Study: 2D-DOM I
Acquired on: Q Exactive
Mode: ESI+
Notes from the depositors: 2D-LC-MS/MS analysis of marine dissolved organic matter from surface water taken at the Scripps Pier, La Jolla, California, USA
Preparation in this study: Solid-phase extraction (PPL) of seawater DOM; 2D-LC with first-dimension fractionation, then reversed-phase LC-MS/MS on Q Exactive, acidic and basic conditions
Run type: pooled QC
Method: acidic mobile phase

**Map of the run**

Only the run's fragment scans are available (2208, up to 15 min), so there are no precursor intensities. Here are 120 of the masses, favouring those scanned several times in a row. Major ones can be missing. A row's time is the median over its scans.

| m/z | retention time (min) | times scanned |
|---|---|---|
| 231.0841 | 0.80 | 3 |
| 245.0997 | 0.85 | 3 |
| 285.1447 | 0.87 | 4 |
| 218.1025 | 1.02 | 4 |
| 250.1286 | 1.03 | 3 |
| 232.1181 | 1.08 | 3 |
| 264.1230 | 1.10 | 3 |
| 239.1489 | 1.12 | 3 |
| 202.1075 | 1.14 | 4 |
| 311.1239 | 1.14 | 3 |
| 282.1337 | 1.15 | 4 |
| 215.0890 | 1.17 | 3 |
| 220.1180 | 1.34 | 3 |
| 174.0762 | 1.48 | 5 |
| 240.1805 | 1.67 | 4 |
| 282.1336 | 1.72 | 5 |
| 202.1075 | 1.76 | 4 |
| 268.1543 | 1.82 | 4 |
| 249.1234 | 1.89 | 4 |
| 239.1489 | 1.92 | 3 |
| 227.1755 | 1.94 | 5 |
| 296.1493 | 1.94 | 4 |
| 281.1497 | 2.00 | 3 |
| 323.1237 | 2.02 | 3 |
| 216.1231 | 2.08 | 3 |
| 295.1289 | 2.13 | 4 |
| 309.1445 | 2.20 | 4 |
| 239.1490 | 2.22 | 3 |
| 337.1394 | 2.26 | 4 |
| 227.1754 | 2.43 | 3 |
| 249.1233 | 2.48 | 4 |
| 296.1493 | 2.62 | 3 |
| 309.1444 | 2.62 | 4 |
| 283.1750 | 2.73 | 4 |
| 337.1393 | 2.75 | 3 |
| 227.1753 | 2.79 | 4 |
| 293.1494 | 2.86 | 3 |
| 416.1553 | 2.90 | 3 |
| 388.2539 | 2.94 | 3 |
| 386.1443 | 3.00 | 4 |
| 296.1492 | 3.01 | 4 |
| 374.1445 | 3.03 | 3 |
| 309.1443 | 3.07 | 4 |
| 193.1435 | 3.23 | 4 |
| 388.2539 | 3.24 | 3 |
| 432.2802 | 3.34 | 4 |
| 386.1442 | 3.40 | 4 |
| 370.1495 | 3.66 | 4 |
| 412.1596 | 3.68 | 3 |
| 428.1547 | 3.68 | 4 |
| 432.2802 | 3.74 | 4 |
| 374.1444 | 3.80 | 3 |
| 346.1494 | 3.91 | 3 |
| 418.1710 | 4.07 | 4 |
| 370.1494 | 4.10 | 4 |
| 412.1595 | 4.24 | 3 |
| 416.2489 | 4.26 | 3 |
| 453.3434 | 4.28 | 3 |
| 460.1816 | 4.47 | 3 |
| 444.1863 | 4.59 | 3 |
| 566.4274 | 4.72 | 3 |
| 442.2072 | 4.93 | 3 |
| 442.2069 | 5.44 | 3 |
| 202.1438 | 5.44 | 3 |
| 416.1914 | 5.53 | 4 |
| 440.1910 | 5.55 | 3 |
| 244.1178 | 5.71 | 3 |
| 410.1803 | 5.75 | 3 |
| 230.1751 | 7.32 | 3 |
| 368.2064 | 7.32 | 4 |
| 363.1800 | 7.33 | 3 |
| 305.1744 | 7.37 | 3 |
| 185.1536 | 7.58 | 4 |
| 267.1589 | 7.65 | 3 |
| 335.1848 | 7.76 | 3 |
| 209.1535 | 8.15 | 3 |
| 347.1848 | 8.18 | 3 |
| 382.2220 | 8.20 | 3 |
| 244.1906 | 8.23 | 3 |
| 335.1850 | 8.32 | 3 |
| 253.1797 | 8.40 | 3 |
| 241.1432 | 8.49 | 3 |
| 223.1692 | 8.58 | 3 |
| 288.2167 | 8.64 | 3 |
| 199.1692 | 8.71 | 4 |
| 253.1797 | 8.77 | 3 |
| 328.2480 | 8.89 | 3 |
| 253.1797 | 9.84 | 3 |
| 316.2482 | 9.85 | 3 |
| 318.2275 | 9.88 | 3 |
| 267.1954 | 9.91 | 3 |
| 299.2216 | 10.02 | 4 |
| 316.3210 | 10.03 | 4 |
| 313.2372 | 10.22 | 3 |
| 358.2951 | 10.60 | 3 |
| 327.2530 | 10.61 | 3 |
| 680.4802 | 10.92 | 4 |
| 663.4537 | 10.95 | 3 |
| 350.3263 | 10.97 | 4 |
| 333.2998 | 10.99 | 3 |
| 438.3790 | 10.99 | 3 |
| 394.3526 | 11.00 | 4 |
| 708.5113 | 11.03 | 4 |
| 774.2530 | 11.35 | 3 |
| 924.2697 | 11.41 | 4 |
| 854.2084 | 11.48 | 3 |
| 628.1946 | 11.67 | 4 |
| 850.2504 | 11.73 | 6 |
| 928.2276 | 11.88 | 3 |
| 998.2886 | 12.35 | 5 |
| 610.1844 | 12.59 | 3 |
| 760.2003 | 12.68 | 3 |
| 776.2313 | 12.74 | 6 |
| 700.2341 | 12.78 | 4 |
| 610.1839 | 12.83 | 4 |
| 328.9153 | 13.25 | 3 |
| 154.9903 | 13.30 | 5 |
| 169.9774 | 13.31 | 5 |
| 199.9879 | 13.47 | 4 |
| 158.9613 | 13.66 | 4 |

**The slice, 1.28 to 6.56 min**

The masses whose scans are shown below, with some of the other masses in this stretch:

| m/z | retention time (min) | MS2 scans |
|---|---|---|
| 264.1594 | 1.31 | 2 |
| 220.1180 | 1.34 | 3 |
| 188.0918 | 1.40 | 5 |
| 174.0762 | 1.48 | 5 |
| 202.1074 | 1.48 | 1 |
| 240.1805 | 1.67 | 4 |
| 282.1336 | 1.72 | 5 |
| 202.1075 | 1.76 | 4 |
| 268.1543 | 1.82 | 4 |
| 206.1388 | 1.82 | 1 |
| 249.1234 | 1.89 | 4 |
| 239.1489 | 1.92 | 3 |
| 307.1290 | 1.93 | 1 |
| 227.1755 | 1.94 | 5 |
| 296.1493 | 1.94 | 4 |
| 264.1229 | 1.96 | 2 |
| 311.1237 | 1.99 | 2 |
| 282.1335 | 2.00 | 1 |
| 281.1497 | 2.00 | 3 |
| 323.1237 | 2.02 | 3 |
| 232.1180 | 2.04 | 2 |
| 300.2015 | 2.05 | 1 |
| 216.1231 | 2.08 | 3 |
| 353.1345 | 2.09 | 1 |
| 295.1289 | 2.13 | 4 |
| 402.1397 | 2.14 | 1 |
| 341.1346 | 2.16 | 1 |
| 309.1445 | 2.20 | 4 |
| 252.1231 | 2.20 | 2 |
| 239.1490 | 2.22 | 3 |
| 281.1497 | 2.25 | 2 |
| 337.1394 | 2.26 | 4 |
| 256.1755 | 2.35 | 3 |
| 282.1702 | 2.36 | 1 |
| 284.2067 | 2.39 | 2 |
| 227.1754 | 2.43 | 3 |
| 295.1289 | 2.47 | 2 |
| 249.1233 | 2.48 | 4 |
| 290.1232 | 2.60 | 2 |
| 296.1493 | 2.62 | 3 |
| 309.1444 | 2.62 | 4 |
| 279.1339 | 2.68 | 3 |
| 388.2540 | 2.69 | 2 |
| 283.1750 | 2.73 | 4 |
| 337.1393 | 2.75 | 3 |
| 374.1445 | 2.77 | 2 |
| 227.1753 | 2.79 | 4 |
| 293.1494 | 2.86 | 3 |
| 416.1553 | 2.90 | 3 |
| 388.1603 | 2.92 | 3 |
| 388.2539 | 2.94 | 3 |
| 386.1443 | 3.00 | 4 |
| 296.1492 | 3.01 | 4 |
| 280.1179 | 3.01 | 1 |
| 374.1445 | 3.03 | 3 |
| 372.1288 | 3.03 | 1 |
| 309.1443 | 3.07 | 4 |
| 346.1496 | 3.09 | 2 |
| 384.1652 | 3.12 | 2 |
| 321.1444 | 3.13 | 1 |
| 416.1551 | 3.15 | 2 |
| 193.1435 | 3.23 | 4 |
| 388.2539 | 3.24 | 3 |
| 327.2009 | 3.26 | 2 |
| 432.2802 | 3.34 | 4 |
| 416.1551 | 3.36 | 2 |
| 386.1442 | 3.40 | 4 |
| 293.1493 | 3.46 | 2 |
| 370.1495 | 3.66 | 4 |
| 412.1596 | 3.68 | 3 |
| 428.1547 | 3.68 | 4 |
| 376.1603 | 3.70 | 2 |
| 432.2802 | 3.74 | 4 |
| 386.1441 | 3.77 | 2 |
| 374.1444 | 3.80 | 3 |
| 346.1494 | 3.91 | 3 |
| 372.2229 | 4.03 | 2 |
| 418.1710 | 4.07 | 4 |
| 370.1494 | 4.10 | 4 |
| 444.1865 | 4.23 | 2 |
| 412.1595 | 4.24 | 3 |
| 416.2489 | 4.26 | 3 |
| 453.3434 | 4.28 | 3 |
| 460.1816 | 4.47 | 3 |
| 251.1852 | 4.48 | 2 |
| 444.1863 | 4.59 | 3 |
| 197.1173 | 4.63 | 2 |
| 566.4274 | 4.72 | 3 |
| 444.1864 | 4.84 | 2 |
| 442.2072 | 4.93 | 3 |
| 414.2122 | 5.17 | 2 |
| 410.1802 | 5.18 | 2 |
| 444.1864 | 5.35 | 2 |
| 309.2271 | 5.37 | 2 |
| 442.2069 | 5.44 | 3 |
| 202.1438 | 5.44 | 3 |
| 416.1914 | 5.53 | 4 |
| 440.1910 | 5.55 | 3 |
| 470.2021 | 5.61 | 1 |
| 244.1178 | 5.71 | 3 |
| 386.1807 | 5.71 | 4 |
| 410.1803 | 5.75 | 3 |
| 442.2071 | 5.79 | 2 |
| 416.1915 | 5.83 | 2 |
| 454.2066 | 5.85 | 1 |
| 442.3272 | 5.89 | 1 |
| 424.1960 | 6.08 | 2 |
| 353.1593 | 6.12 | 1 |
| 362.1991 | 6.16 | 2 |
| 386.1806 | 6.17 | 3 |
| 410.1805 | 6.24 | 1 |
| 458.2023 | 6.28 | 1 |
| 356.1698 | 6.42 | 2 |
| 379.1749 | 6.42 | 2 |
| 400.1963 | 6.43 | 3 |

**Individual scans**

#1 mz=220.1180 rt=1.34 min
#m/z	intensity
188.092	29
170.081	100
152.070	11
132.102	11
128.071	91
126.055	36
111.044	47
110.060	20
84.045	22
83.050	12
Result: Likely formula C9H17NO5 ([M+H]+, ion C9H18NO5+). Likely class: Organooxygen compounds.
Peak formulas, by exact mass: m/z 188.092 C8H14NO4+ loss of CH4O; m/z 170.081 C8H12NO3+; m/z 152.070 C8H10NO2+; m/z 132.102 C6H14NO2+ loss of C3H4O3; m/z 128.071 C6H10NO2+ loss of C3H8O3; m/z 126.055 C6H8NO2+; m/z 111.044 C6H7O2+; m/z 110.060 C6H8NO+; m/z 84.045 C4H6NO+; m/z 83.050 C5H7O+

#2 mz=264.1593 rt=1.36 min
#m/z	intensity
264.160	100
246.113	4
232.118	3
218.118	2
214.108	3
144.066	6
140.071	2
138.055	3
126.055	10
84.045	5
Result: Ion formula probably C15H22NO3+.
Peak formulas, by exact mass: m/z 264.160 C15H22NO3+ (precursor); m/z 218.118 C13H16NO2+ loss of C2H6O; m/z 144.066 C6H10NO3+; m/z 140.071 C7H10NO2+; m/z 138.055 C7H8NO2+; m/z 126.055 C6H8NO2+; m/z 84.045 C4H6NO+

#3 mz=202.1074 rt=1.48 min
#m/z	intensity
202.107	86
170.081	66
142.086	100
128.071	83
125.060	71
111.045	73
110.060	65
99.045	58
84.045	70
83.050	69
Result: Composition C9H16NO4+; not identified further.
Peak formulas, by exact mass: m/z 202.107 C9H16NO4+ (precursor); m/z 170.081 C8H12NO3+ loss of CH4O; m/z 142.086 C7H12NO2+ loss of C2H4O2; m/z 128.071 C6H10NO2+ loss of C3H6O2; m/z 125.060 C7H9O2+ loss of C2H7NO2; m/z 111.045 C6H7O2+ loss of C3H9NO2; m/z 110.060 C6H8NO+ loss of C3H8O3; m/z 99.045 C5H7O2+; m/z 84.045 C4H6NO+; m/z 83.050 C5H7O+

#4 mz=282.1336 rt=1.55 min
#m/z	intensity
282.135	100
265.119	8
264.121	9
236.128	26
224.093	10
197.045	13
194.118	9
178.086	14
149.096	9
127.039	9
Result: Tentatively CC(=O)CC(C)NC(Cc1ccc(O)c(O)c1)C(=O)O or a related isomer (C14H19NO5, [M+H]+).
Peak formulas, by exact mass: m/z 282.135 C14H20NO5+ (precursor); m/z 236.128 C13H18NO3+ loss of CH2O2; m/z 224.093 C11H14NO4+ loss of C3H6O; m/z 197.045 C9H9O5+ loss of C5H11N; m/z 194.118 C11H16NO2+ loss of C3H4O3; m/z 178.086 C10H12NO2+; m/z 149.096 C10H13O+; m/z 127.039 C6H7O3+

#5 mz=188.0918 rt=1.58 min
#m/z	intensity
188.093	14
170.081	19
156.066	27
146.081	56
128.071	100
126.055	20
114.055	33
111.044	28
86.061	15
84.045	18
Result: Composition C8H14NO4+; not identified further. Likely class: Organooxygen compounds.
Peak formulas, by exact mass: m/z 188.093 C8H14NO4+ (precursor); m/z 170.081 C8H12NO3+ loss of H2O; m/z 156.066 C7H10NO3+ loss of CH4O; m/z 146.081 C6H12NO3+ loss of C2H2O; m/z 128.071 C6H10NO2+ loss of C2H4O2; m/z 126.055 C6H8NO2+ loss of C2H6O2; m/z 114.055 C5H8NO2+ loss of C3H6O2; m/z 111.044 C6H7O2+ loss of C2H7NO2; m/z 86.061 C4H8NO+; m/z 84.045 C4H6NO+

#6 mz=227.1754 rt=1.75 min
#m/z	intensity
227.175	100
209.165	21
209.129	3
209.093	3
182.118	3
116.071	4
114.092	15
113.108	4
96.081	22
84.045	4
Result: Composition C12H23N2O2+; not identified further.
Peak formulas, by exact mass: m/z 227.175 C12H23N2O2+ (precursor); m/z 209.165 C12H21N2O+ loss of H2O; m/z 182.118 C10H16NO2+ loss of C2H7N; m/z 116.071 C5H10NO2+; m/z 114.092 C6H12NO+; m/z 113.108 C6H13N2+; m/z 96.081 C6H10N+; m/z 84.045 C4H6NO+

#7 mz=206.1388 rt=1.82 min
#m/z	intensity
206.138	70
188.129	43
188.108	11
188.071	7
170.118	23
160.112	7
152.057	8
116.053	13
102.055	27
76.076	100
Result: Level 3: C9H19NO4 | [M+H]+ | Dexpanthenol or isomer | C(O)C(C)(C)C(O)C(=O)NCCCO. Belongs to Lipids and lipid-like molecules > Fatty Acyls.
Peak formulas, by exact mass: m/z 206.138 C9H20NO4+ (precursor); m/z 188.129 C9H18NO3+ loss of H2O; m/z 170.118 C9H16NO2+ loss of 2 H2O; m/z 102.055 C4H8NO2+; m/z 76.076 C3H10NO+

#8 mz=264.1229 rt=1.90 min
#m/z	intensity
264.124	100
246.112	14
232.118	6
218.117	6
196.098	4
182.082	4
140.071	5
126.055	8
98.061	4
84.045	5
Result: Composition C14H18NO4+; not identified further.
Peak formulas, by exact mass: m/z 264.124 C14H18NO4+ (precursor); m/z 196.098 C10H14NO3+ loss of C4H4O; m/z 182.082 C9H12NO3+ loss of C5H6O; m/z 140.071 C7H10NO2+; m/z 126.055 C6H8NO2+; m/z 98.061 C5H8NO+; m/z 84.045 C4H6NO+

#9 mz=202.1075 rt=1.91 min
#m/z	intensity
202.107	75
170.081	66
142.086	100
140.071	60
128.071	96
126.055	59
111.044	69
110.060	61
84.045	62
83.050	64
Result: Composition C9H16NO4+; not identified further.
Peak formulas, by exact mass: m/z 202.107 C9H16NO4+ (precursor); m/z 170.081 C8H12NO3+ loss of CH4O; m/z 142.086 C7H12NO2+ loss of C2H4O2; m/z 140.071 C7H10NO2+ loss of C2H6O2; m/z 128.071 C6H10NO2+ loss of C3H6O2; m/z 126.055 C6H8NO2+ loss of C3H8O2; m/z 111.044 C6H7O2+ loss of C3H9NO2; m/z 110.060 C6H8NO+ loss of C3H8O3; m/z 84.045 C4H6NO+; m/z 83.050 C5H7O+

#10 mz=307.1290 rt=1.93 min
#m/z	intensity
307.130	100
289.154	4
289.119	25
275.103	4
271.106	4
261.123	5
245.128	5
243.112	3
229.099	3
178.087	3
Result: Composition C15H19N2O5+; not identified further.
Peak formulas, by exact mass: m/z 307.130 C15H19N2O5+ (precursor); m/z 289.119 C15H17N2O4+ loss of H2O; m/z 275.103 C14H15N2O4+ loss of CH4O; m/z 261.123 C14H17N2O3+ loss of CH2O2; m/z 245.128 C14H17N2O2+ loss of CH2O3; m/z 229.099 C13H13N2O2+ loss of C2H6O3; m/z 178.087 C10H12NO2+

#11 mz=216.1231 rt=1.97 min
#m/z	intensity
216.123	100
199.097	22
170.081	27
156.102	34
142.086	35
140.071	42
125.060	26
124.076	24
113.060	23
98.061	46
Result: Composition C10H18NO4+; not identified further.
Peak formulas, by exact mass: m/z 216.123 C10H18NO4+ (precursor); m/z 199.097 C10H15O4+ loss of NH3; m/z 170.081 C8H12NO3+ loss of C2H6O; m/z 156.102 C8H14NO2+ loss of C2H4O2; m/z 142.086 C7H12NO2+ loss of C3H6O2; m/z 140.071 C7H10NO2+ loss of C3H8O2; m/z 125.060 C7H9O2+ loss of C3H9NO2; m/z 124.076 C7H10NO+ loss of C3H8O3; m/z 113.060 C6H9O2+; m/z 98.061 C5H8NO+

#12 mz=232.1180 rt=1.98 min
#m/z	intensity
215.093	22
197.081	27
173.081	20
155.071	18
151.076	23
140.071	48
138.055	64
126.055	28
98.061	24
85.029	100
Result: Composition C10H18NO5+; not identified further.
Peak formulas, by exact mass: m/z 215.093 C10H15O5+ loss of NH3; m/z 197.081 C10H13O4+ loss of H2O + NH3; m/z 173.081 C8H13O4+ loss of C2H5NO; m/z 155.071 C8H11O3+ loss of C2H7NO2; m/z 151.076 C9H11O2+; m/z 140.071 C7H10NO2+ loss of C3H8O3; m/z 138.055 C7H8NO2+; m/z 126.055 C6H8NO2+; m/z 98.061 C5H8NO+; m/z 85.029 C4H5O2+

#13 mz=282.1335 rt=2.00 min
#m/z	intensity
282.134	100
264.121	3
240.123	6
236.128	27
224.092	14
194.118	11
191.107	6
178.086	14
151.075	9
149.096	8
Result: Likely formula C14H19NO5 ([M+H]+, ion C14H20NO5+). Likely class: Carboxylic acids and derivatives.
Structure candidates for C14H19NO5 [M+H]+, most likely first: 0.22 CC(=O)C=CC=C(C)C1CNC(C(=O)O)C1CC(=O)O (in silico); 0.78 something else
Peak formulas, by exact mass: m/z 282.134 C14H20NO5+ (precursor); m/z 240.123 C12H18NO4+ loss of C2H2O; m/z 236.128 C13H18NO3+ loss of CH2O2; m/z 224.092 C11H14NO4+ loss of C3H6O; m/z 194.118 C11H16NO2+ loss of C3H4O3; m/z 191.107 C12H15O2+ loss of C2H5NO3; m/z 178.086 C10H12NO2+; m/z 151.075 C9H11O2+; m/z 149.096 C10H13O+

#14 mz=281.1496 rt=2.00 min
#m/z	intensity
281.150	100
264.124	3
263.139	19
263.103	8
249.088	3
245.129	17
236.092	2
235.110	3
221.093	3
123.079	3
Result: Composition C14H21N2O4+; not identified further.
Structure candidates for C14H20N2O4 [M+H]+, most likely first: 0.15 NCCCC(NC(Cc1ccccc1)C(=O)O)C(=O)O; 0.09 2,5-bis(propylamino)terephthalic acid, CCCNc1cc(C(=O)O)c(NCCC)cc1C(=O)O; 0.76 something else
Peak formulas, by exact mass: m/z 281.150 C14H21N2O4+ (precursor); m/z 264.124 C14H18NO4+ loss of NH3; m/z 263.139 C14H19N2O3+ loss of H2O; m/z 245.129 C14H17N2O2+ loss of 2 H2O; m/z 236.092 C12H14NO4+ loss of C2H7N; m/z 221.093 C11H13N2O3+ loss of C3H8O

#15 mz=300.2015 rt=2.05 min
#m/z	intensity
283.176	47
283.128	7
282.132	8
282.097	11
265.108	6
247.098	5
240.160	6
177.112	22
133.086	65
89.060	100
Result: Ion formula probably C12H30NO7+. This spectrum alone may not be enough to confirm it.
Structure candidates for C12H26O7 [M+NH4]+, most likely first: 0.46 Hexaethylene glycol, OCCOCCOCCOCCOCCOCCO; 0.54 something else
Peak formulas, by exact mass: m/z 283.176 C12H27O7+ loss of NH3; m/z 133.086 C6H13O3+; m/z 89.060 C4H9O2+

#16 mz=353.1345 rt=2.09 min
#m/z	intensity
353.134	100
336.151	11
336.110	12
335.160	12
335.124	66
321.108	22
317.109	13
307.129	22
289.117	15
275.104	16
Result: Ion formula probably C16H21N2O7+.

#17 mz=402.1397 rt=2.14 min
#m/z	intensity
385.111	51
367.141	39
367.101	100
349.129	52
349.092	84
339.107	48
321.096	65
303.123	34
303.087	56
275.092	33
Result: Likely formula C17H20O10 ([M+NH4]+, ion C17H24NO10+).

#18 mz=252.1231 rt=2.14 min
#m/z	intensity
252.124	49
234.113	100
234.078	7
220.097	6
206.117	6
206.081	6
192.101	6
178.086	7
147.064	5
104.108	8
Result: Likely formula C13H17NO4 ([M+H]+, ion C13H18NO4+).
Peak formulas, by exact mass: m/z 252.124 C13H18NO4+ (precursor); m/z 234.113 C13H16NO3+ loss of H2O; m/z 220.097 C12H14NO3+ loss of CH4O; m/z 206.081 C11H12NO3+ loss of C2H6O; m/z 178.086 C10H12NO2+ loss of C3H6O2; m/z 104.108 C5H14NO+

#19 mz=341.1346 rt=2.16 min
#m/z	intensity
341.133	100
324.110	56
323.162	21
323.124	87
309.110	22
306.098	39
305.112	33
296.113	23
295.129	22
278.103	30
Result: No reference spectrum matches. No formula scored well. Precursor loses NH3 to 324.110, CH4O to 309.110, H2O + NH3 to 306.098, CH3NO to 296.113.

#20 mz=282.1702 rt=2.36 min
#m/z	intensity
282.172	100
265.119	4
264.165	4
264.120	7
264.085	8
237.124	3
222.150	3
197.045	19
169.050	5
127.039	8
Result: Composition C15H24NO4+; not identified further.

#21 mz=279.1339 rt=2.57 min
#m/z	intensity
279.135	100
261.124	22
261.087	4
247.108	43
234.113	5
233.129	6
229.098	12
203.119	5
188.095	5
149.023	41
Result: Likely formula C14H18N2O4 ([M+H]+, ion C14H19N2O4+).
Peak formulas, by exact mass: m/z 279.135 C14H19N2O4+ (precursor); m/z 261.124 C14H17N2O3+ loss of H2O; m/z 247.108 C13H15N2O3+ loss of CH4O; m/z 234.113 C13H16NO3+ loss of CH3NO; m/z 233.129 C13H17N2O2+ loss of CH2O2; m/z 229.098 C13H13N2O2+; m/z 203.119 C12H15N2O+ loss of C2H4O3; m/z 188.095 C11H12N2O+•; m/z 149.023 C8H5O3+

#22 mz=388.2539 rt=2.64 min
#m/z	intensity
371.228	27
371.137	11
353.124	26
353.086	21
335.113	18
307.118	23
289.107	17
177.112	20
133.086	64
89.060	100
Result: [M+NH4]+ of C16H34O9; best candidate, uncertain: Octaethylene glycol, OCCOCCOCCOCCOCCOCCOCCOCCO. Likely class: Organooxygen compounds.
Structure candidates for C16H34O9 [M+NH4]+, most likely first: 0.59 Octaethylene glycol, OCCOCCOCCOCCOCCOCCOCCOCCO; 0.41 something else
Peak formulas, by exact mass: m/z 371.228 C16H35O9+ loss of NH3; m/z 177.112 C8H17O4+; m/z 133.086 C6H13O3+; m/z 89.060 C4H9O2+

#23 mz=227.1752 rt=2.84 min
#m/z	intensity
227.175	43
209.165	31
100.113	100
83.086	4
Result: [M+H]+ of C12H22N2O2; best candidate, uncertain: 1,8-diazacyclotetradecane-2,7-dione, O=C1CCCCC(=O)NCCCCCCN1.
Structure candidates for C12H22N2O2 [M+H]+, most likely first: 0.64 1,8-diazacyclotetradecane-2,7-dione, O=C1CCCCC(=O)NCCCCCCN1; 0.36 something else
Peak formulas, by exact mass: m/z 227.175 C12H23N2O2+ (precursor); m/z 209.165 C12H21N2O+ loss of H2O; m/z 100.113 C6H14N+; m/z 83.086 C6H11+

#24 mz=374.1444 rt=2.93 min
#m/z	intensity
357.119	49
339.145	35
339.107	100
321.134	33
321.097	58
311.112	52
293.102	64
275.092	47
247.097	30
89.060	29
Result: Likely formula C16H20O9 ([M+NH4]+, ion C16H24NO9+).
Peak formulas, by exact mass: m/z 357.119 C16H21O9+ loss of NH3; m/z 293.102 C15H17O6+; m/z 275.092 C15H15O5+; m/z 247.097 C14H15O4+; m/z 89.060 C4H9O2+

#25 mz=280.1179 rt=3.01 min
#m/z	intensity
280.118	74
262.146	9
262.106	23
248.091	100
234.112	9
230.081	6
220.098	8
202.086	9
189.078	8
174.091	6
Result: Composition C14H18NO5+; not identified further.

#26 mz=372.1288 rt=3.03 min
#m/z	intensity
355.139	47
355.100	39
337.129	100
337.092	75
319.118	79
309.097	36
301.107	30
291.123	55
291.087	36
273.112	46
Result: Composition C16H22NO9+; not identified further.
Peak formulas, by exact mass: m/z 337.092 C16H17O8+ loss of H2O + NH3; m/z 309.097 C15H17O7+ loss of CH5NO2; m/z 291.087 C15H15O6+

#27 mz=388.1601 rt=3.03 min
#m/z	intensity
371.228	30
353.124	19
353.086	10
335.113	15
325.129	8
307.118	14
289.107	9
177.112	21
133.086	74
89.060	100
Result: Likely formula C17H22O9 ([M+NH4]+, ion C17H26NO9+).
Peak formulas, by exact mass: m/z 353.124 C17H21O8+ loss of H2O + NH3; m/z 335.113 C17H19O7+ loss of 2 H2O + NH3; m/z 325.129 C16H21O7+ loss of CH5NO2; m/z 307.118 C16H19O6+; m/z 289.107 C16H17O5+; m/z 177.112 C8H17O4+; m/z 133.086 C6H13O3+; m/z 89.060 C4H9O2+

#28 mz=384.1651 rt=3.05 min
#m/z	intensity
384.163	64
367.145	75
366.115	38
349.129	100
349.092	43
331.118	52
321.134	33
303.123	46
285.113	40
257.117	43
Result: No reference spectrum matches. No formula scored well. Precursor loses H2O + NH3 to 349.129.

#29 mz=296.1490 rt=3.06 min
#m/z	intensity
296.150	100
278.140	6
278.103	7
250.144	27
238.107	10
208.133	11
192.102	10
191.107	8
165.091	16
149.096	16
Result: Likely formula C15H21NO5 ([M+H]+, ion C15H22NO5+).
Peak formulas, by exact mass: m/z 296.150 C15H22NO5+ (precursor); m/z 278.140 C15H20NO4+ loss of H2O; m/z 250.144 C14H20NO3+ loss of CH2O2; m/z 238.107 C12H16NO4+ loss of C3H6O; m/z 208.133 C12H18NO2+ loss of C3H4O3; m/z 192.102 C11H14NO2+; m/z 191.107 C12H15O2+; m/z 165.091 C10H13O2+; m/z 149.096 C10H13O+

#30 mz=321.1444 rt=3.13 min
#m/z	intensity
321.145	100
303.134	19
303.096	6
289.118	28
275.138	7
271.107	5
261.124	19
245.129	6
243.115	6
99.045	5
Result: Composition C16H21N2O5+; not identified further.

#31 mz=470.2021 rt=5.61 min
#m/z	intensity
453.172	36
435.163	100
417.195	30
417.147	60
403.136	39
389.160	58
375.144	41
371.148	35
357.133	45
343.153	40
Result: Composition C22H32NO10+; not identified further.

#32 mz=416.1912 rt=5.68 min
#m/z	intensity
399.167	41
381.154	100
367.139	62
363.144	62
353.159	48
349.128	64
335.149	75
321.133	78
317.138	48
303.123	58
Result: Likely formula C19H26O9 ([M+NH4]+, ion C19H30NO9+).
Peak formulas, by exact mass: m/z 399.167 C19H27O9+ loss of NH3; m/z 349.128 C18H21O7+; m/z 335.149 C18H23O6+; m/z 321.133 C17H21O6+; m/z 303.123 C17H19O5+

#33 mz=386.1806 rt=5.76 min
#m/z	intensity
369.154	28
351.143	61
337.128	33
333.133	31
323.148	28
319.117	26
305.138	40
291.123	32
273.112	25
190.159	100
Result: Composition C18H28NO8+; not identified further.

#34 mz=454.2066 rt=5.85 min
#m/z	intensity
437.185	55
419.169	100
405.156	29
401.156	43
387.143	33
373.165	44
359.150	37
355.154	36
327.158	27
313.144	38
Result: Likely formula C22H28O9 ([M+NH4]+, ion C22H32NO9+).
Peak formulas, by exact mass: m/z 405.156 C21H25O8+; m/z 373.165 C21H25O6+; m/z 359.150 C20H23O6+; m/z 355.154 C21H23O5+; m/z 313.144 C19H21O4+

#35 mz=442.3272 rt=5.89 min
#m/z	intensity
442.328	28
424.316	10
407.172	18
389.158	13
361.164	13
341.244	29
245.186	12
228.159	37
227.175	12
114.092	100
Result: Likely formula C23H43N3O5 ([M+H]+, ion C23H44N3O5+). This scan alone may not settle the call.
Peak formulas, by exact mass: m/z 442.328 C23H44N3O5+ (precursor); m/z 341.244 C18H33N2O4+; m/z 228.159 C12H22NO3+; m/z 227.175 C12H23N2O2+; m/z 114.092 C6H12NO+

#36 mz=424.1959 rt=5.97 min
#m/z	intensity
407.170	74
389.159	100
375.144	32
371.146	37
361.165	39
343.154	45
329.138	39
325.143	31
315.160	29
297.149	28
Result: Likely formula C21H26O8 ([M+NH4]+, ion C21H30NO8+).
Peak formulas, by exact mass: m/z 407.170 C21H27O8+ loss of NH3; m/z 375.144 C20H23O7+; m/z 361.165 C20H25O6+ loss of CH5NO2; m/z 343.154 C20H23O5+; m/z 315.160 C19H23O4+; m/z 297.149 C19H21O3+

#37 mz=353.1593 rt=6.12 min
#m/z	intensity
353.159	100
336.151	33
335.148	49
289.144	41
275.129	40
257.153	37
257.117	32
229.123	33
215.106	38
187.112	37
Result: Likely formula C18H24O7 ([M+H]+, ion C18H25O7+).
Peak formulas, by exact mass: m/z 353.159 C18H25O7+ (precursor); m/z 289.144 C17H21O4+ loss of CH2O2 + H2O; m/z 275.129 C16H19O4+ loss of C2H6O3; m/z 257.117 C16H17O3+; m/z 229.123 C15H17O2+; m/z 215.106 C14H15O2+; m/z 187.112 C13H15O+

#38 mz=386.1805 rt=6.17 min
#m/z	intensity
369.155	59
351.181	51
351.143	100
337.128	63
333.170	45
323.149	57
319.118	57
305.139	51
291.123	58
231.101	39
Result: Likely formula C18H24O8 ([M+NH4]+, ion C18H28NO8+).
Peak formulas, by exact mass: m/z 369.155 C18H25O8+ loss of NH3; m/z 337.128 C17H21O7+; m/z 323.149 C17H23O6+ loss of CH5NO2; m/z 319.118 C17H19O6+; m/z 305.139 C17H21O5+; m/z 291.123 C16H19O5+

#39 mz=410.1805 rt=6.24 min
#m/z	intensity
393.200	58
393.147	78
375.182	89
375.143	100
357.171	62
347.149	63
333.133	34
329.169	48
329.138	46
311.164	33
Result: Ion formula probably C20H28NO8+. This ion alone may not settle the call.

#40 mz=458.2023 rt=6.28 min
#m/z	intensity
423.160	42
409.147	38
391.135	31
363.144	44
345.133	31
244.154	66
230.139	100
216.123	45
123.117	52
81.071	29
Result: Ion formula probably C21H32NO10+.
Peak formulas, by exact mass: m/z 363.144 C19H23O7+; m/z 244.154 C12H22NO4+; m/z 230.139 C11H20NO4+; m/z 216.123 C10H18NO4+; m/z 123.117 C9H15+; m/z 81.071 C6H9+

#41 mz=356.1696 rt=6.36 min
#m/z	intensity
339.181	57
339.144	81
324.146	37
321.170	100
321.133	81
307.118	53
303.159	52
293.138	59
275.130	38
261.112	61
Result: Composition C17H26NO7+; not identified further.
Peak formulas, by exact mass: m/z 324.146 C16H22NO6+ loss of CH4O; m/z 321.133 C17H21O6+ loss of H2O + NH3; m/z 307.118 C16H19O6+; m/z 293.138 C16H21O5+ loss of CH5NO2; m/z 275.130 C16H19O4+; m/z 261.112 C15H17O4+

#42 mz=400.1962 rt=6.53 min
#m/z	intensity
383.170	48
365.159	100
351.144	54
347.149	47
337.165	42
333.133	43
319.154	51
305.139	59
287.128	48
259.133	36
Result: Likely formula C19H26O8 ([M+NH4]+, ion C19H30NO8+).
Peak formulas, by exact mass: m/z 383.170 C19H27O8+ loss of NH3; m/z 351.144 C18H23O7+; m/z 337.165 C18H25O6+ loss of CH5NO2; m/z 333.133 C18H21O6+; m/z 319.154 C18H23O5+; m/z 305.139 C17H21O5+

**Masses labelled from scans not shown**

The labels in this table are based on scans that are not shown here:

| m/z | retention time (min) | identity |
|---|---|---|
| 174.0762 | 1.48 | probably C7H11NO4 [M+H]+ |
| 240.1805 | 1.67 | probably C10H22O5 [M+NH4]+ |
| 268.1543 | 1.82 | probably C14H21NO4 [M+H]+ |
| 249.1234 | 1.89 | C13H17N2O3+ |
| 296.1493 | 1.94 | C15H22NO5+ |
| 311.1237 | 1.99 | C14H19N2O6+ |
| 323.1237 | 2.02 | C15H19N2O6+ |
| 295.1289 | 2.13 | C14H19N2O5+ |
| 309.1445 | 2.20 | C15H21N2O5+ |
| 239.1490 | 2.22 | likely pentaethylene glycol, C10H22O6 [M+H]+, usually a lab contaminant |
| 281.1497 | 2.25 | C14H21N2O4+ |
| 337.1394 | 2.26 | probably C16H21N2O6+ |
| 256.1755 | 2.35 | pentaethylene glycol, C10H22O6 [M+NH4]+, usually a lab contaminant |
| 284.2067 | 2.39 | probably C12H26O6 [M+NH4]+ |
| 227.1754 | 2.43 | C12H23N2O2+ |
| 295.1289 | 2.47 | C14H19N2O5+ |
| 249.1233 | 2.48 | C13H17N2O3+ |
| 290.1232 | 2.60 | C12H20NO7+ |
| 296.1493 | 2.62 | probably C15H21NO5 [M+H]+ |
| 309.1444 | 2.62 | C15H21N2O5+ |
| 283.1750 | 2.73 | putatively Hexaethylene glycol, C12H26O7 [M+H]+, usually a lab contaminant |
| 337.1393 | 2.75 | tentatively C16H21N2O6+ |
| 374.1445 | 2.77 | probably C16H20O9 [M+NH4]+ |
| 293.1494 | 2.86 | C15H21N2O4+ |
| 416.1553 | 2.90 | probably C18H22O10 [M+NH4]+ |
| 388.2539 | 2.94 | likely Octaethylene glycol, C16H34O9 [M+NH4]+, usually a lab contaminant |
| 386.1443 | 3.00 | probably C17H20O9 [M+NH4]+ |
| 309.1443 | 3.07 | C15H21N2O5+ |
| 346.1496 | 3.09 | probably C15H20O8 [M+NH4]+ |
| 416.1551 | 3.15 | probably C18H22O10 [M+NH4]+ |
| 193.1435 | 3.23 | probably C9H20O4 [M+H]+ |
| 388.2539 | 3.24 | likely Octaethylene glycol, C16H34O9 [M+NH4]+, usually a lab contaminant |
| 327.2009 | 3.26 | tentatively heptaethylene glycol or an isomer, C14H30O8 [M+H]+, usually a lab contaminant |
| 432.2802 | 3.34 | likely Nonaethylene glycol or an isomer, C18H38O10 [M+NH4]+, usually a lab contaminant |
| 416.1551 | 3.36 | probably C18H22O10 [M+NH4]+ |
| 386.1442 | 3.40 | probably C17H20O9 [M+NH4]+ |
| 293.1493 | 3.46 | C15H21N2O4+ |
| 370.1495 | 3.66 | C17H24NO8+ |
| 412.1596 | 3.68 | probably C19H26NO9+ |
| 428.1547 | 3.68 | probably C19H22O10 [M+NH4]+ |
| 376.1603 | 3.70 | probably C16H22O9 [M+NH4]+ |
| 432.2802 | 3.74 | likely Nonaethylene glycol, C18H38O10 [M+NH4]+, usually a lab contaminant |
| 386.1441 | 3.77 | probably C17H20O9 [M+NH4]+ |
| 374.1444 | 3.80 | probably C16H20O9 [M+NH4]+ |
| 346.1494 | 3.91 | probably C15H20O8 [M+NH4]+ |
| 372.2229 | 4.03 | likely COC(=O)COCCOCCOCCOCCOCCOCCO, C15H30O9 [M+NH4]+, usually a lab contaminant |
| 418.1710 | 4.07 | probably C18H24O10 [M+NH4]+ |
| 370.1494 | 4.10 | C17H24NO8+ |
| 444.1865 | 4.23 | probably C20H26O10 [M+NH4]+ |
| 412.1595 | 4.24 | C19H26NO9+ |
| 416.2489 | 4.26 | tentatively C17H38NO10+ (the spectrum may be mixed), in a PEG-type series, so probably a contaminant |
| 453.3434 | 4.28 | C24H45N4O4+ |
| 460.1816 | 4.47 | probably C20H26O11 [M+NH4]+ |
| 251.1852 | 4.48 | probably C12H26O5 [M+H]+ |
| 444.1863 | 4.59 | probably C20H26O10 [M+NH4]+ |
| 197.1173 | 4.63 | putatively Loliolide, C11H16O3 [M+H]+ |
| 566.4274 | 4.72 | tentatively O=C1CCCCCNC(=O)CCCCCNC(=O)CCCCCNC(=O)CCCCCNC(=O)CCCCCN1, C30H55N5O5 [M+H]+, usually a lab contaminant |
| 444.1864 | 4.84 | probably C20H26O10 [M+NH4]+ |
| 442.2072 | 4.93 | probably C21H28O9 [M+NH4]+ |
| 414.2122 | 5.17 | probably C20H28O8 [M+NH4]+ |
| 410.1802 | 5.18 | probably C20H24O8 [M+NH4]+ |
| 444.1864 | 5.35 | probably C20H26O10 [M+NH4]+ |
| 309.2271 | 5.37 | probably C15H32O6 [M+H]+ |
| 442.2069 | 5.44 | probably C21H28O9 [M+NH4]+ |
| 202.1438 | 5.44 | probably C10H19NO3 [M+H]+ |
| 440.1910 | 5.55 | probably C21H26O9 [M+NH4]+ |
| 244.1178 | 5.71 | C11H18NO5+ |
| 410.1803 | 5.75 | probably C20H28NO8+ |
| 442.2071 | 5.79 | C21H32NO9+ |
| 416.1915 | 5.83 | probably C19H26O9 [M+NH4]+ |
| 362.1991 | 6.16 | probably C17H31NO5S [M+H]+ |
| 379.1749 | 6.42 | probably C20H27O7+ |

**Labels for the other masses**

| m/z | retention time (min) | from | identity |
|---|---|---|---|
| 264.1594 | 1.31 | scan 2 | tentatively C15H22NO3+ |
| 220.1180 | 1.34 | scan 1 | probably C9H17NO5 [M+H]+ |
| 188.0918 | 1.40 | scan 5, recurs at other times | C8H14NO4+ (perhaps background, or a peak's tail) |
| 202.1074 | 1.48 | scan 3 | C9H16NO4+ |
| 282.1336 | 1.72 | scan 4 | tentatively CC(=O)CC(C)NC(Cc1ccc(O)c(O)c1)C(=O)O or an isomer, C14H19NO5 [M+H]+ |
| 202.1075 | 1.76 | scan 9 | C9H16NO4+ |
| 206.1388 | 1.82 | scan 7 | tentatively Dexpanthenol or an isomer, C9H19NO4 [M+H]+ |
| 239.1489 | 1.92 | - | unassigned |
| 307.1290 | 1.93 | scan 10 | C15H19N2O5+ |
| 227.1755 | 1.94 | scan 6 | C12H23N2O2+ |
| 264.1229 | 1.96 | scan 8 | C14H18NO4+ |
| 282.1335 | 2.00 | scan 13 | probably C14H19NO5 [M+H]+ |
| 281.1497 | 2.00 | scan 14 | C14H21N2O4+ |
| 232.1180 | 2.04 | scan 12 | C10H18NO5+ |
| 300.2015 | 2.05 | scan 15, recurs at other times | tentatively C12H30NO7+ (perhaps background, or a peak's tail) |
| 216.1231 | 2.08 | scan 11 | C10H18NO4+ |
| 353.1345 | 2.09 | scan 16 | tentatively C16H21N2O7+ |
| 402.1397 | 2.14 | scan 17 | probably C17H20O10 [M+NH4]+ |
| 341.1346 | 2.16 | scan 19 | unassigned |
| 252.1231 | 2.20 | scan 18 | probably C13H17NO4 [M+H]+ |
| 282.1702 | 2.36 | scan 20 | probably C15H24NO4+ |
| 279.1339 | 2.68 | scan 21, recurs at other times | probably C14H18N2O4 [M+H]+ (perhaps background, or a peak's tail) |
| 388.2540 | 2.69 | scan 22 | tentatively Octaethylene glycol, C16H34O9 [M+NH4]+, usually a lab contaminant |
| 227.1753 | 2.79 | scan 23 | tentatively 1,8-diazacyclotetradecane-2,7-dione, C12H22N2O2 [M+H]+, usually a lab contaminant |
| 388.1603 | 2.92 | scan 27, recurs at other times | probably C17H22O9 [M+NH4]+ (perhaps background, or a peak's tail) |
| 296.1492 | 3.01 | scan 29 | probably C15H21NO5 [M+H]+ |
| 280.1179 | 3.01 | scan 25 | probably C14H18NO5+ |
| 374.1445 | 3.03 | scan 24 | probably C16H20O9 [M+NH4]+ |
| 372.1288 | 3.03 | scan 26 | C16H22NO9+ |
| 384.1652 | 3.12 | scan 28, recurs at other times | unassigned (perhaps background, or a peak's tail) |
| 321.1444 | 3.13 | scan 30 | probably C16H21N2O5+ |
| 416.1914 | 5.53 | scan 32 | probably C19H26O9 [M+NH4]+ |
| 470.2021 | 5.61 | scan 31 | probably C22H32NO10+ |
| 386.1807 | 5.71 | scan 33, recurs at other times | probably C18H28NO8+ (perhaps background, or a peak's tail) |
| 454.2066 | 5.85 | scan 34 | probably C22H28O9 [M+NH4]+ |
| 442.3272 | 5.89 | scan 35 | probably C23H43N3O5 [M+H]+ |
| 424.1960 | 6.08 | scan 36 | probably C21H26O8 [M+NH4]+ |
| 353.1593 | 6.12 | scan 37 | probably C18H24O7 [M+H]+ |
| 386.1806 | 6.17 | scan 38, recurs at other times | probably C18H24O8 [M+NH4]+ (perhaps background, or a peak's tail) |
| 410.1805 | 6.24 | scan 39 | tentatively C20H28NO8+ |
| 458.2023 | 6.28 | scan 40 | tentatively C21H32NO10+ |
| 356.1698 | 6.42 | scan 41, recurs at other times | C17H26NO7+ (perhaps background, or a peak's tail) |
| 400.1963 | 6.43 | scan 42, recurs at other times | probably C19H26O8 [M+NH4]+ (perhaps background, or a peak's tail) |